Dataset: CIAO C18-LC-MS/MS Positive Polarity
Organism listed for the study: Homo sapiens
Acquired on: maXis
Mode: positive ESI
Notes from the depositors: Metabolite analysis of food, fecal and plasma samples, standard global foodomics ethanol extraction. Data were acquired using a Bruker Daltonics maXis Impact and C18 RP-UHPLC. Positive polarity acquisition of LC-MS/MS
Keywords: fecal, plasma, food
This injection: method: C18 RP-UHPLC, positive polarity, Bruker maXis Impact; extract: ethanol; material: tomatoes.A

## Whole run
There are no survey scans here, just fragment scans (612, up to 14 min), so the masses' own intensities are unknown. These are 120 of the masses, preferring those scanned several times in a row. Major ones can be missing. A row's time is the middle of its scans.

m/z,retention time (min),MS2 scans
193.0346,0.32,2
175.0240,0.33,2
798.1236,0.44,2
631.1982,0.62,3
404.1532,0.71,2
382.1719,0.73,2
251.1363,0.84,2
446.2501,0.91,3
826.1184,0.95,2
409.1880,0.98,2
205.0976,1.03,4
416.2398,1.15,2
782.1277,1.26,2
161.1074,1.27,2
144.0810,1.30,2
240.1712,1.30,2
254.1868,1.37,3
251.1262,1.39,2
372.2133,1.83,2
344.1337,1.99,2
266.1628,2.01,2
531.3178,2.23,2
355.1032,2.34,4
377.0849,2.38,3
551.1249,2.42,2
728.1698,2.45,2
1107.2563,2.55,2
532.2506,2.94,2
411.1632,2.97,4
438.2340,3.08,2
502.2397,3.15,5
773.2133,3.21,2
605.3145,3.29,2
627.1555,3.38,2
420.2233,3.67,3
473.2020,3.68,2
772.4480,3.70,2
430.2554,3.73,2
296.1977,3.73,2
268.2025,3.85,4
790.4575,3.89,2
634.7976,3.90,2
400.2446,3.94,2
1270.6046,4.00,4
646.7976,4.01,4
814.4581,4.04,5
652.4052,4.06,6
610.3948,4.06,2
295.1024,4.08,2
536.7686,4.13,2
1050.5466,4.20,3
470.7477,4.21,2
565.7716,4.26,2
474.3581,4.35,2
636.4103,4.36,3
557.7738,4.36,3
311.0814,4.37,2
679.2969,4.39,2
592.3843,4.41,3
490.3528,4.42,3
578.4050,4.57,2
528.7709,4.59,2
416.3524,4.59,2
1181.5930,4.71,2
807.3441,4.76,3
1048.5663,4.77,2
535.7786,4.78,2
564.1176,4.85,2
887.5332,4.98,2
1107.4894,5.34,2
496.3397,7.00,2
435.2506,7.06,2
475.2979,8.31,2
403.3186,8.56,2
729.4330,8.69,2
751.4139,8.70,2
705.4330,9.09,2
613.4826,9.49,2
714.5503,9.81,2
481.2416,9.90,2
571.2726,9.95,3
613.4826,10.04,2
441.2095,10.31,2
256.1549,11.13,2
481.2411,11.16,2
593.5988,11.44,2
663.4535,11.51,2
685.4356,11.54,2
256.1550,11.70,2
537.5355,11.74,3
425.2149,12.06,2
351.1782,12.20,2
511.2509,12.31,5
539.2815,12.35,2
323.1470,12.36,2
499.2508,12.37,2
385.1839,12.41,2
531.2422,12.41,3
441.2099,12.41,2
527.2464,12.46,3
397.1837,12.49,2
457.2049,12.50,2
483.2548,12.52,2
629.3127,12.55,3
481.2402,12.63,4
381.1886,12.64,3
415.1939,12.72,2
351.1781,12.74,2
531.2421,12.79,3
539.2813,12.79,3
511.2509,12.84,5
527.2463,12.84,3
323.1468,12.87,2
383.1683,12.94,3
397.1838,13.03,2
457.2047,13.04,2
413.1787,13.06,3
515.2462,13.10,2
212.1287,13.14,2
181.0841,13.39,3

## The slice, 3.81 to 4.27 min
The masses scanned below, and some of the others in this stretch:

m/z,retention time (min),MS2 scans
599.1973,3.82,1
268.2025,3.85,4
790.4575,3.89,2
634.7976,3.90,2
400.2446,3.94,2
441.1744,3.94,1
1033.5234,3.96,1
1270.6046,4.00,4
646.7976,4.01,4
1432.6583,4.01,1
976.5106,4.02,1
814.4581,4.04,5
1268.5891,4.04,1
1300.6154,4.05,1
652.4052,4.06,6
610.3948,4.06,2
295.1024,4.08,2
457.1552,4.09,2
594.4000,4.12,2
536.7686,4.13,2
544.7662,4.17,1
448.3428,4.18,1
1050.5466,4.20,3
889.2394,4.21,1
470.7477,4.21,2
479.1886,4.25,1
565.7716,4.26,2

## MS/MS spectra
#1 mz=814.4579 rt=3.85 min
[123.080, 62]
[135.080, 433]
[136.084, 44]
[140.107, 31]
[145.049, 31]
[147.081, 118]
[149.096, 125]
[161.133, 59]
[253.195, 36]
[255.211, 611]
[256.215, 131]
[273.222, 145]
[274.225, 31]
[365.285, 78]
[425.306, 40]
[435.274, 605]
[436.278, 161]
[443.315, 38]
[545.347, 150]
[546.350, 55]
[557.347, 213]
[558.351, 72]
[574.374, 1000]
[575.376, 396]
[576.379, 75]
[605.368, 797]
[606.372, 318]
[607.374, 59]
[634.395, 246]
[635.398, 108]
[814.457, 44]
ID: Precursor loses C6H12O6 to 634.395. By mass alone: 161.133 C12H17+, 149.096 C10H13O+, 135.080 C9H11O+, 123.080 C8H11O+.

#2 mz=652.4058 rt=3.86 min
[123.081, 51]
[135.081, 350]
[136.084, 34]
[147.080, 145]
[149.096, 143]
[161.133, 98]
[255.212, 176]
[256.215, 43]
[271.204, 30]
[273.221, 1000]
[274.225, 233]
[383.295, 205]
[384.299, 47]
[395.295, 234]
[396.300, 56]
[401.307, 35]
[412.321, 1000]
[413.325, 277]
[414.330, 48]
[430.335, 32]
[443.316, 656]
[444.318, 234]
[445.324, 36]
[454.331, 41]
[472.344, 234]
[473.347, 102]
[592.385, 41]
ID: Ion formula probably C35H58NO10+.
Assigned peaks: 123.081 C8H11O+; 135.081 C9H11O+; 147.080 C10H11O+; 149.096 C10H13O+; 161.133 C12H17+; 255.212 C19H27+; 273.221 C19H29O+; 383.295 C26H39O2+; 395.295 C27H39O2+; 412.321 C27H42NO2+; 443.316 C28H43O4+; 454.331 C29H44NO3+ (C6H14O7 lost); 472.344 C29H46NO4+ (C6H12O6 lost); 592.385 C33H54NO8+ (C2H4O2 lost)

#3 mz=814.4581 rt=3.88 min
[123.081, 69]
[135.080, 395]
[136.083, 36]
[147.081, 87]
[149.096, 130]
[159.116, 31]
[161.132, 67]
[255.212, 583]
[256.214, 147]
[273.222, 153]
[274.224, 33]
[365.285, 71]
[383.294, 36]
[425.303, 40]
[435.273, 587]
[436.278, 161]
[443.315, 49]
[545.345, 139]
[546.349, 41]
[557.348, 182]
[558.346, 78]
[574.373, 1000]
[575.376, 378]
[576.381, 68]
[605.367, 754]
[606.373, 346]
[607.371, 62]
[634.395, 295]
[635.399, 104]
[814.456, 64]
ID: Precursor loses C6H12O6 to 634.395. By mass alone: 149.096 C10H13O+, 123.081 C8H11O+.

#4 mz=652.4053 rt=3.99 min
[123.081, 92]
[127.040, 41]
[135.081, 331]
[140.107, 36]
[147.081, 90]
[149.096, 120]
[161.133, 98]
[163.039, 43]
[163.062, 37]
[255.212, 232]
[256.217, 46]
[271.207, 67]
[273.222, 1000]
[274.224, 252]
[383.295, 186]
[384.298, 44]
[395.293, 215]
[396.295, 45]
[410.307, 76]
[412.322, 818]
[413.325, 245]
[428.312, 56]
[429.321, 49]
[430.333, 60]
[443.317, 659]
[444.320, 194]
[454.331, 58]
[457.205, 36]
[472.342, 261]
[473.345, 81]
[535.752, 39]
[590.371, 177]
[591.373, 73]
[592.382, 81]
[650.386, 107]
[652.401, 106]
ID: Ion formula probably C35H58NO10+.
Assigned peaks: 123.081 C8H11O+; 135.081 C9H11O+; 147.081 C10H11O+; 149.096 C10H13O+; 161.133 C12H17+; 163.039 C9H7O3+; 255.212 C19H27+; 271.207 C19H27O+; 273.222 C19H29O+; 383.295 C26H39O2+; 395.293 C27H39O2+; 410.307 C27H40NO2+; 412.322 C27H42NO2+; 429.321 C24H45O6+; 430.333 C27H44NO3+; 443.317 C28H43O4+; 454.331 C29H44NO3+ (C6H14O7 lost); 472.342 C29H46NO4+ (C6H12O6 lost); 590.371 C33H52NO8+ (C2H6O2 lost); 652.401 C35H58NO10+ precursor

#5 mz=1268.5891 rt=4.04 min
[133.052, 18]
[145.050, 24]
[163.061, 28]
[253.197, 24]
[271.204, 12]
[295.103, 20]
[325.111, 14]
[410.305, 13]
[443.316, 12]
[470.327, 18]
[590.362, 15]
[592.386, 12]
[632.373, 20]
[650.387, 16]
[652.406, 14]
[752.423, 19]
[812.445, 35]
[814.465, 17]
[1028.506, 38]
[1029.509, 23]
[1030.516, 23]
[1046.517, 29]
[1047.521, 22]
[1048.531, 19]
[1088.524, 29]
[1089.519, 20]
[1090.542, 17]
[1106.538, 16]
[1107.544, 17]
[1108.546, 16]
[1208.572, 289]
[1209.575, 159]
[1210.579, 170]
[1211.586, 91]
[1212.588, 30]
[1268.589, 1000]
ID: Likely formula C58H93NO29 ([M+H]+, ion C58H94NO29+).
Assigned peaks: 145.050 C6H9O4+; 295.103 C11H19O9+; 410.305 C27H40NO2+; 470.327 C29H44NO4+; 752.423 C39H62NO13+; 812.445 C41H66NO15+; 814.465 C34H72NO20+; 1028.506 C50H78NO21+; 1029.509 C47H81O24+; 1046.517 C50H80NO22+; 1047.521 C47H83O25+; 1048.531 C50H82NO22+; 1089.519 C45H85O29+ (C13H9N lost); 1090.542 C52H84NO23+ (C6H10O6 lost); 1106.538 C52H84NO24+ (C6H10O5 lost); 1107.544 C49H87O27+ (C9H7NO2 lost); 1208.572 C56H90NO27+ (C2H4O2 lost); 1209.575 C56H91NO27+•; 1268.589 C58H94NO29+ precursor

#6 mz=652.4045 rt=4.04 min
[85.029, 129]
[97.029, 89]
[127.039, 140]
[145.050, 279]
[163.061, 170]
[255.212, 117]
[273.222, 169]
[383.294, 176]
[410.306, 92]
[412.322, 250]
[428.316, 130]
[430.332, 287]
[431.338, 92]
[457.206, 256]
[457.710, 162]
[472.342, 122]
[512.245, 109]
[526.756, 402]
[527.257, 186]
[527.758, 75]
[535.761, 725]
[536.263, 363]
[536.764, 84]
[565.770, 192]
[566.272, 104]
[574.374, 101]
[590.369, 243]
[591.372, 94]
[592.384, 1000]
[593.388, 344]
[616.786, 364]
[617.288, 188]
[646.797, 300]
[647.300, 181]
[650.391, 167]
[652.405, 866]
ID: Likely formula C35H57NO10 ([M+H]+, ion C35H58NO10+). A better scan would help confirm this.
Possible structures for C35H57NO10 [M+H]+ (probability): CC(=O)OC1CC(CO)CNC12OC1CC3C4CCC5CC(OC6OC(CO)C(O)C(O)C6O)CCC5(C)C4CCC3(C)C1C2C (in silico) (12%); none of these (88%)
Assigned peaks: 85.029 C4H5O2+; 97.029 C5H5O2+; 127.039 C6H7O3+; 145.050 C6H9O4+; 163.061 C6H11O5+; 255.212 C19H27+; 273.222 C19H29O+; 383.294 C26H39O2+; 410.306 C27H40NO2+; 412.322 C27H42NO2+; 428.316 C27H42NO3+; 430.332 C27H44NO3+; 457.206 C22H33O10+ (C13H25N lost); 472.342 C29H46NO4+ (C6H12O6 lost); 536.263 C28H40O10+•; 574.374 C33H52NO7+ (C2H6O3 lost); 590.369 C33H52NO8+ (C2H6O2 lost); 592.384 C33H54NO8+ (C2H4O2 lost); 652.405 C35H58NO10+ precursor

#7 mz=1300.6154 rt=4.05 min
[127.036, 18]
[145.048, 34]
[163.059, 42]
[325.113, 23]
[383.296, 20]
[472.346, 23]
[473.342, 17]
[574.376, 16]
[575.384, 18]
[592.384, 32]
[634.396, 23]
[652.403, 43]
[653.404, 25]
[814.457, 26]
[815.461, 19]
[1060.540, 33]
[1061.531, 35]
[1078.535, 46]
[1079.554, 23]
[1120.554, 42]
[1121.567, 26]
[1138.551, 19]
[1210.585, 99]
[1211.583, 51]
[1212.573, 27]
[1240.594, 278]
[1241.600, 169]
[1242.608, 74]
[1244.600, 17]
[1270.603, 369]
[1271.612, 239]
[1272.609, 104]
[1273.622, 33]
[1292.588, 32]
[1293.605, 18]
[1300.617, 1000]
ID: Precursor loses CH2O to 1270.603, C2H4O2 to 1240.594, C6H12O6 to 1120.554.

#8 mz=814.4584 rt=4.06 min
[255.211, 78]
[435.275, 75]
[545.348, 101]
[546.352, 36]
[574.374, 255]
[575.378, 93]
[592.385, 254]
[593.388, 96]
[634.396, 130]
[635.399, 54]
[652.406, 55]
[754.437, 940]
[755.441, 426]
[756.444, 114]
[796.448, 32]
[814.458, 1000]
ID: Precursor loses C2H4O2 to 754.437, C6H12O6 to 634.396.

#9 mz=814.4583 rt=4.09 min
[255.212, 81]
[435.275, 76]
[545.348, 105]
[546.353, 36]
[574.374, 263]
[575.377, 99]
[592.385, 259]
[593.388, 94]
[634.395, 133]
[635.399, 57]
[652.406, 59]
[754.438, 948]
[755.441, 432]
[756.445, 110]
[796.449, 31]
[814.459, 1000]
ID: Precursor loses C2H4O2 to 754.438, C6H12O6 to 634.395.

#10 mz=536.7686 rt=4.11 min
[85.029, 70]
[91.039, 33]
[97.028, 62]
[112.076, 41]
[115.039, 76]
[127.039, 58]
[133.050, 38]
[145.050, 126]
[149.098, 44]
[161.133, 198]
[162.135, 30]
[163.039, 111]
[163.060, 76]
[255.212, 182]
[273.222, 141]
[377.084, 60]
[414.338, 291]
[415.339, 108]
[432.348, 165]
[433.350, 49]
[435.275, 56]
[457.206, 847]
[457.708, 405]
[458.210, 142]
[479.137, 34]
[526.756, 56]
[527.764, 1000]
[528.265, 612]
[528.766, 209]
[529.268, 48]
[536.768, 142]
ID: By mass alone: 161.133 C12H17+, 115.039 C5H7O3+, 85.029 C4H5O2+.

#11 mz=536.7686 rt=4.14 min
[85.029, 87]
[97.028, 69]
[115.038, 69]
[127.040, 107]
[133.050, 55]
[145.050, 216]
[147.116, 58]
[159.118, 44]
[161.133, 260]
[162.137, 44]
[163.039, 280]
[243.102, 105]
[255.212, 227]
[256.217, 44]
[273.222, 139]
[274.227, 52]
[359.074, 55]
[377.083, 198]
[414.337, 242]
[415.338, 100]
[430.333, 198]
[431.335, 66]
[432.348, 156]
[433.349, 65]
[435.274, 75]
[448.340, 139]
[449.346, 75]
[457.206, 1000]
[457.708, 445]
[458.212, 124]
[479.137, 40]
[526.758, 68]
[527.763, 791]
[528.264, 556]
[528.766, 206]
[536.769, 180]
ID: By mass alone: 161.133 C12H17+, 147.116 C11H15+, 85.029 C4H5O2+.

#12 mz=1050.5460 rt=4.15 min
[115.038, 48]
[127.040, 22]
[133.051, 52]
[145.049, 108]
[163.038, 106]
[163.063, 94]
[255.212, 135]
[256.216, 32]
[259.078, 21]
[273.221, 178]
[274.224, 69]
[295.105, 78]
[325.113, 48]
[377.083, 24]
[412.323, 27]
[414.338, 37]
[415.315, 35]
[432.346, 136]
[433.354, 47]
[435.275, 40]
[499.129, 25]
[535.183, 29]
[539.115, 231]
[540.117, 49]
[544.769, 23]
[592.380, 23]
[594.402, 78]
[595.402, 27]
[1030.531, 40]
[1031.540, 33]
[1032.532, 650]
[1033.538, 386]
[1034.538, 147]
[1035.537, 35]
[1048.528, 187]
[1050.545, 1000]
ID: Ion formula C50H84NO22+; adduct and structure open. A better scan would help confirm this.

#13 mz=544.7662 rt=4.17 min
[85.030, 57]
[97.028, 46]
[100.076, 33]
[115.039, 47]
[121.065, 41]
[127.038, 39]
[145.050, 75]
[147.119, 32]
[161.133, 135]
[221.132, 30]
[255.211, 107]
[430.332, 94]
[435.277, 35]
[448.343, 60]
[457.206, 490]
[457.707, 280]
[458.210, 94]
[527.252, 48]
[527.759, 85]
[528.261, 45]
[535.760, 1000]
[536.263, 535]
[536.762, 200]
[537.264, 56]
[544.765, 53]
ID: By mass alone: 161.133 C12H17+, 145.050 C6H9O4+.

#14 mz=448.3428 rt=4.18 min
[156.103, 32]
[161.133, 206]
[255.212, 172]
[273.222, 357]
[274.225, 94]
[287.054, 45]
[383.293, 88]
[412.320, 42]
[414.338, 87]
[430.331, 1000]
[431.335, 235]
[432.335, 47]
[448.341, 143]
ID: Ion formula C27H46NO4+; adduct and structure open.
Assigned peaks: 161.133 C12H17+; 255.212 C19H27+ (C8H19NO4 lost); 273.222 C19H29O+ (C8H17NO3 lost); 412.320 C27H42NO2+ (2 H2O lost); 430.331 C27H44NO3+ (H2O lost); 448.341 C27H46NO4+ precursor

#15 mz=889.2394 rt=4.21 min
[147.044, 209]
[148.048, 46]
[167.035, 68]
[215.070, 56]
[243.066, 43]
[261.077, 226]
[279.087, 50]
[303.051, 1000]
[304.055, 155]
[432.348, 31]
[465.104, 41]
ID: Ion formula C41H45O22+; adduct and structure open. Likely class: Flavonoids.
Assigned peaks: 147.044 C9H7O2+; 215.070 C13H11O3+; 243.066 C14H11O4+; 261.077 C14H13O5+; 279.087 C14H15O6+; 303.051 C15H11O7+; 465.104 C21H21O12+

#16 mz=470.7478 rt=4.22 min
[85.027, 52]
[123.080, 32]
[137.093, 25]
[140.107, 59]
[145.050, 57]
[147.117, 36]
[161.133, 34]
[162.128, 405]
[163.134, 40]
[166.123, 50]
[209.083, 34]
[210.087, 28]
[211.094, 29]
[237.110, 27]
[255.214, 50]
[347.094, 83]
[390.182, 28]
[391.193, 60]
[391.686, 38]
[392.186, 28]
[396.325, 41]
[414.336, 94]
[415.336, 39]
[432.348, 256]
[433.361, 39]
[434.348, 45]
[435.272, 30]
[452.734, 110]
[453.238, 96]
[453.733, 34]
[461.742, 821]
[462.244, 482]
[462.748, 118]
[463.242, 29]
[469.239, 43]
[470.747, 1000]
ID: By mass alone: 166.123 C10H16NO+, 162.128 C11H16N+, 140.107 C8H14NO+.

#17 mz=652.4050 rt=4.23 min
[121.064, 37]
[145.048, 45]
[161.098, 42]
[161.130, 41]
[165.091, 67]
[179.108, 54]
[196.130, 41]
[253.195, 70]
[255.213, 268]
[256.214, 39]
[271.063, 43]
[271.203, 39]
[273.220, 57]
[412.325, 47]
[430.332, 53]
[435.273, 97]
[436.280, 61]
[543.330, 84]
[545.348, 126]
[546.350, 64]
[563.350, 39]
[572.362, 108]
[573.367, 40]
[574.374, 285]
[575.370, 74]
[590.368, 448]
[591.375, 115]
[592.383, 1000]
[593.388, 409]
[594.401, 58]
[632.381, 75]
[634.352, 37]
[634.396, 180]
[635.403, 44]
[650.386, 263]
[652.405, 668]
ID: Likely formula C35H57NO10 ([M+H]+, ion C35H58NO10+). A better scan would help confirm this.
Possible structures for C35H57NO10 [M+H]+ (probability): CC(=O)OC1CC(CO)CNC12OC1CC3C4CCC5CC(OC6OC(CO)C(O)C(O)C6O)CCC5(C)C4CCC3(C)C1C2C (in silico) (12%); none of these (88%)
Assigned peaks: 165.091 C10H13O2+; 253.195 C19H25+; 430.332 C27H44NO3+; 435.273 C25H39O6+; 543.330 C32H47O7+; 545.348 C32H49O7+ (C3H9NO3 lost); 574.374 C33H52NO7+ (C2H6O3 lost); 590.368 C33H52NO8+ (C2H6O2 lost); 591.375 C33H53NO8+•; 592.383 C33H54NO8+ (C2H4O2 lost); 594.401 C33H56NO8+ (C2H2O2 lost); 634.396 C35H56NO9+ (H2O lost); 652.405 C35H58NO10+ precursor

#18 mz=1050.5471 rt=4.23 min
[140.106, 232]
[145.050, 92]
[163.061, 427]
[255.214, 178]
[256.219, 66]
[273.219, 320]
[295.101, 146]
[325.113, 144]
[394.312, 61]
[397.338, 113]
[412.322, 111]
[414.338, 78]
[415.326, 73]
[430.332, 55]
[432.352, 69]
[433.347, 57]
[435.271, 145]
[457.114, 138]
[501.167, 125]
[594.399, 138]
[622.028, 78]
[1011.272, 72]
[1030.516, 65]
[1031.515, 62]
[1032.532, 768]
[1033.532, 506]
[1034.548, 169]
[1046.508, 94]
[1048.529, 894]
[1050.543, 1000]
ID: Ion formula C50H84NO22+; adduct and structure open. A better scan would help confirm this.

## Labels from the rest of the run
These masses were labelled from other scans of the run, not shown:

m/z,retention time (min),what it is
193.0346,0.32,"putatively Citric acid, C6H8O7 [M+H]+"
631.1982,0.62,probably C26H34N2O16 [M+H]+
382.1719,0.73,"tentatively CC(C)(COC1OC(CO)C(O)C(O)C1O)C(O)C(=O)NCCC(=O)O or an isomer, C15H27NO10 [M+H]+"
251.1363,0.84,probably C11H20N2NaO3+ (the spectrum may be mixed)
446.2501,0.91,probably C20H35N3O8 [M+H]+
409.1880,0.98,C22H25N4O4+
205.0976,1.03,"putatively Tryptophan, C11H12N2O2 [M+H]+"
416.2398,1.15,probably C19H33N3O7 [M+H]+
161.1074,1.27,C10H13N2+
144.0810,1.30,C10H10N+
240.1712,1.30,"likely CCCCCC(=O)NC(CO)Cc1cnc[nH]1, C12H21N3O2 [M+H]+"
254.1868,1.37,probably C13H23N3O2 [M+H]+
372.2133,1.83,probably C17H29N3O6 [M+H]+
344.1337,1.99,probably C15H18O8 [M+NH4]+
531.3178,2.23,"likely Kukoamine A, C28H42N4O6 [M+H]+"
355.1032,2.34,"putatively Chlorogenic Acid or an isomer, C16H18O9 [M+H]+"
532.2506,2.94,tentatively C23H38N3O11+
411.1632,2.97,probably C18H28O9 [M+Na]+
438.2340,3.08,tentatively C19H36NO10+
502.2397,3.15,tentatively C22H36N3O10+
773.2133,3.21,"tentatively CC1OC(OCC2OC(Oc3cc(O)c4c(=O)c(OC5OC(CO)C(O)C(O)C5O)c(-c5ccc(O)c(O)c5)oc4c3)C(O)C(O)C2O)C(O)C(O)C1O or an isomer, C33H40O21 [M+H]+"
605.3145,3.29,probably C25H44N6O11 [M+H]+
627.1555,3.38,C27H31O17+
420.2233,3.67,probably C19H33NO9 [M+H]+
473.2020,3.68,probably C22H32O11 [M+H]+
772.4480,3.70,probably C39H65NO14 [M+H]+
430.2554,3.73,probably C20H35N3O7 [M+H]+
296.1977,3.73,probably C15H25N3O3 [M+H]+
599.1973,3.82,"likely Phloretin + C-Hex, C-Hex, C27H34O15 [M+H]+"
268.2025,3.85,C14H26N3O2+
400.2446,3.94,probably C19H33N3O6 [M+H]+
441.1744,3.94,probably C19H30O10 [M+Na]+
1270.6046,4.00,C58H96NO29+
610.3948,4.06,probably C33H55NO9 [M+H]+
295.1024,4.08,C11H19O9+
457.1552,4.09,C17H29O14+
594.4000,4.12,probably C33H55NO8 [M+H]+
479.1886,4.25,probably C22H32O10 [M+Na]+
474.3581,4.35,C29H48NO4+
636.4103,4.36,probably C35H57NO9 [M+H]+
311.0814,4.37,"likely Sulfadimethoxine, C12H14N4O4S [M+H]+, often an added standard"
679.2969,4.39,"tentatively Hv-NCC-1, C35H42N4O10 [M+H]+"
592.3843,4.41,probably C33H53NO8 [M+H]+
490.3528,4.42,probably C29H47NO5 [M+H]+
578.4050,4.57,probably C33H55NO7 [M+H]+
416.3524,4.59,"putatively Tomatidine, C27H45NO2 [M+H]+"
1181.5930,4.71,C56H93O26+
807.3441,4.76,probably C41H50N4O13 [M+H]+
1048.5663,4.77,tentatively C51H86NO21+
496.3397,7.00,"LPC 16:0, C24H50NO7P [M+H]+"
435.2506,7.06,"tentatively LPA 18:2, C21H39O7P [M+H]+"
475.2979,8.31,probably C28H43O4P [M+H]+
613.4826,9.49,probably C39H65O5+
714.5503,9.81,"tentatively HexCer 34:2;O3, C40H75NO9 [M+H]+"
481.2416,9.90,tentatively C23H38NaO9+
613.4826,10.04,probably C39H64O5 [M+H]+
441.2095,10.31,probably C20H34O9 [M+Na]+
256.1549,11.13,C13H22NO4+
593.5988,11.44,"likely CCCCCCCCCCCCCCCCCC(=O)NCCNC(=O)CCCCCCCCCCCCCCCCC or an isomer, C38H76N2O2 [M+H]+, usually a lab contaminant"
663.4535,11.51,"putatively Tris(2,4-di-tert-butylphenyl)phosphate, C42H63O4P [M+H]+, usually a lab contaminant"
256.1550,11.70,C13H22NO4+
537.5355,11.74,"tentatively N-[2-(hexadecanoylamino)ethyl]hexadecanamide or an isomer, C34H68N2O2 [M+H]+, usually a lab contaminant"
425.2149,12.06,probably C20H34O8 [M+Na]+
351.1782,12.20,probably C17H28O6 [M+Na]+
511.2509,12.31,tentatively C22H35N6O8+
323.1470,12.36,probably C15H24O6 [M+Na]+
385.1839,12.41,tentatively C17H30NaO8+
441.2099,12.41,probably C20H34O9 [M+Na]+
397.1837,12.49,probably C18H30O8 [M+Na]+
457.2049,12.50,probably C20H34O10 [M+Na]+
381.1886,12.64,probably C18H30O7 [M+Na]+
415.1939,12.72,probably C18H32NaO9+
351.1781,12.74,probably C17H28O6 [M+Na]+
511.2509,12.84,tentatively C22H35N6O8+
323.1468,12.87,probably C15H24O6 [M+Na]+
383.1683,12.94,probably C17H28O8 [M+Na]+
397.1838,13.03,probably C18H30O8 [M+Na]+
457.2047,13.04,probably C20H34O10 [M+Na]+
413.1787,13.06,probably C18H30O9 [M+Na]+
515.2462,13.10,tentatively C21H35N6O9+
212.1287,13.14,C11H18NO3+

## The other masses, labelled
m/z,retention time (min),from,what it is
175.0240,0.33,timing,probably [M+H-H2O]+ of the molecule that gives 193.0346 (putatively Citric acid)
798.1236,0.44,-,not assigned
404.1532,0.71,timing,probably [M+Na]+ of the molecule that gives 382.1719 (C15H27NO10)
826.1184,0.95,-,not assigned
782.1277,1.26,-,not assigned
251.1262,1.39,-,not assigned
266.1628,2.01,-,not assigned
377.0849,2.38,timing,probably [M+Na]+ of the molecule that gives 355.1032 (putatively Chlorogenic Acid or an isomer)
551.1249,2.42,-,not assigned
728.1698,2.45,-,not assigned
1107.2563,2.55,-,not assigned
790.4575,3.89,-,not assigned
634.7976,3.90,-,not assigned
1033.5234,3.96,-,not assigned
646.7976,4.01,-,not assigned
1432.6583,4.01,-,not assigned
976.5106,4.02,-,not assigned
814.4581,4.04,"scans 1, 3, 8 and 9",not assigned
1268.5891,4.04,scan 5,probably C58H93NO29 [M+H]+
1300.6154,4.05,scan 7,not assigned
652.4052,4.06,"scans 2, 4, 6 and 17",probably C35H57NO10 [M+H]+
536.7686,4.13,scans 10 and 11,not assigned
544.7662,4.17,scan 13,not assigned
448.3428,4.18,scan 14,C27H46NO4+
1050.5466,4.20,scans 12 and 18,probably C50H84NO22+
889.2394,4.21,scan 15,C41H45O22+
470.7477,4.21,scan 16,not assigned
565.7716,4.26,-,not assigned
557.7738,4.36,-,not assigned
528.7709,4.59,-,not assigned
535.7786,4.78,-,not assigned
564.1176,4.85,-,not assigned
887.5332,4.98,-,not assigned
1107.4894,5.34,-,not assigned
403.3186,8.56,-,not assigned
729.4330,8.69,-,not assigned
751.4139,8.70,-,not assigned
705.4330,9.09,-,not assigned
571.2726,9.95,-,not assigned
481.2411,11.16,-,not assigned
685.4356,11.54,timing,"probably [M+Na]+ of the molecule that gives 663.4535 (putatively Tris(2,4-di-tert-butylphenyl)phosphate), usually a lab contaminant"
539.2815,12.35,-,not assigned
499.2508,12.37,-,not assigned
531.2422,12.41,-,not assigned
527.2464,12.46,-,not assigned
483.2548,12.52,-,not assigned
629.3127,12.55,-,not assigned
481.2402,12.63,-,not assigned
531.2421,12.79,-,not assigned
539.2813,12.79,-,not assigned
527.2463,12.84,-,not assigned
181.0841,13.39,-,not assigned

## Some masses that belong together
- At 0.32 min, 2 masses probably come from one molecule, putatively Citric acid (C6H8O7): 193.0346 [M+H]+ and 175.0240 [M+H-H2O]+.
- At 0.73 min, 2 masses probably come from one molecule, tentatively CC(C)(COC1OC(CO)C(O)C(O)C1O)C(O)C(=O)NCCC(=O)O or an isomer (C15H27NO10): 382.1719 [M+H]+ and 404.1532 [M+Na]+.
- At 2.34 min, 2 masses probably come from one molecule, putatively Chlorogenic Acid or an isomer (C16H18O9): 355.1032 [M+H]+ and 377.0849 [M+Na]+.
- At 11.51 min, 2 masses probably come from one molecule, putatively Tris(2,4-di-tert-butylphenyl)phosphate (C42H63O4P), usually a lab contaminant: 663.4535 [M+H]+ and 685.4356 [M+Na]+.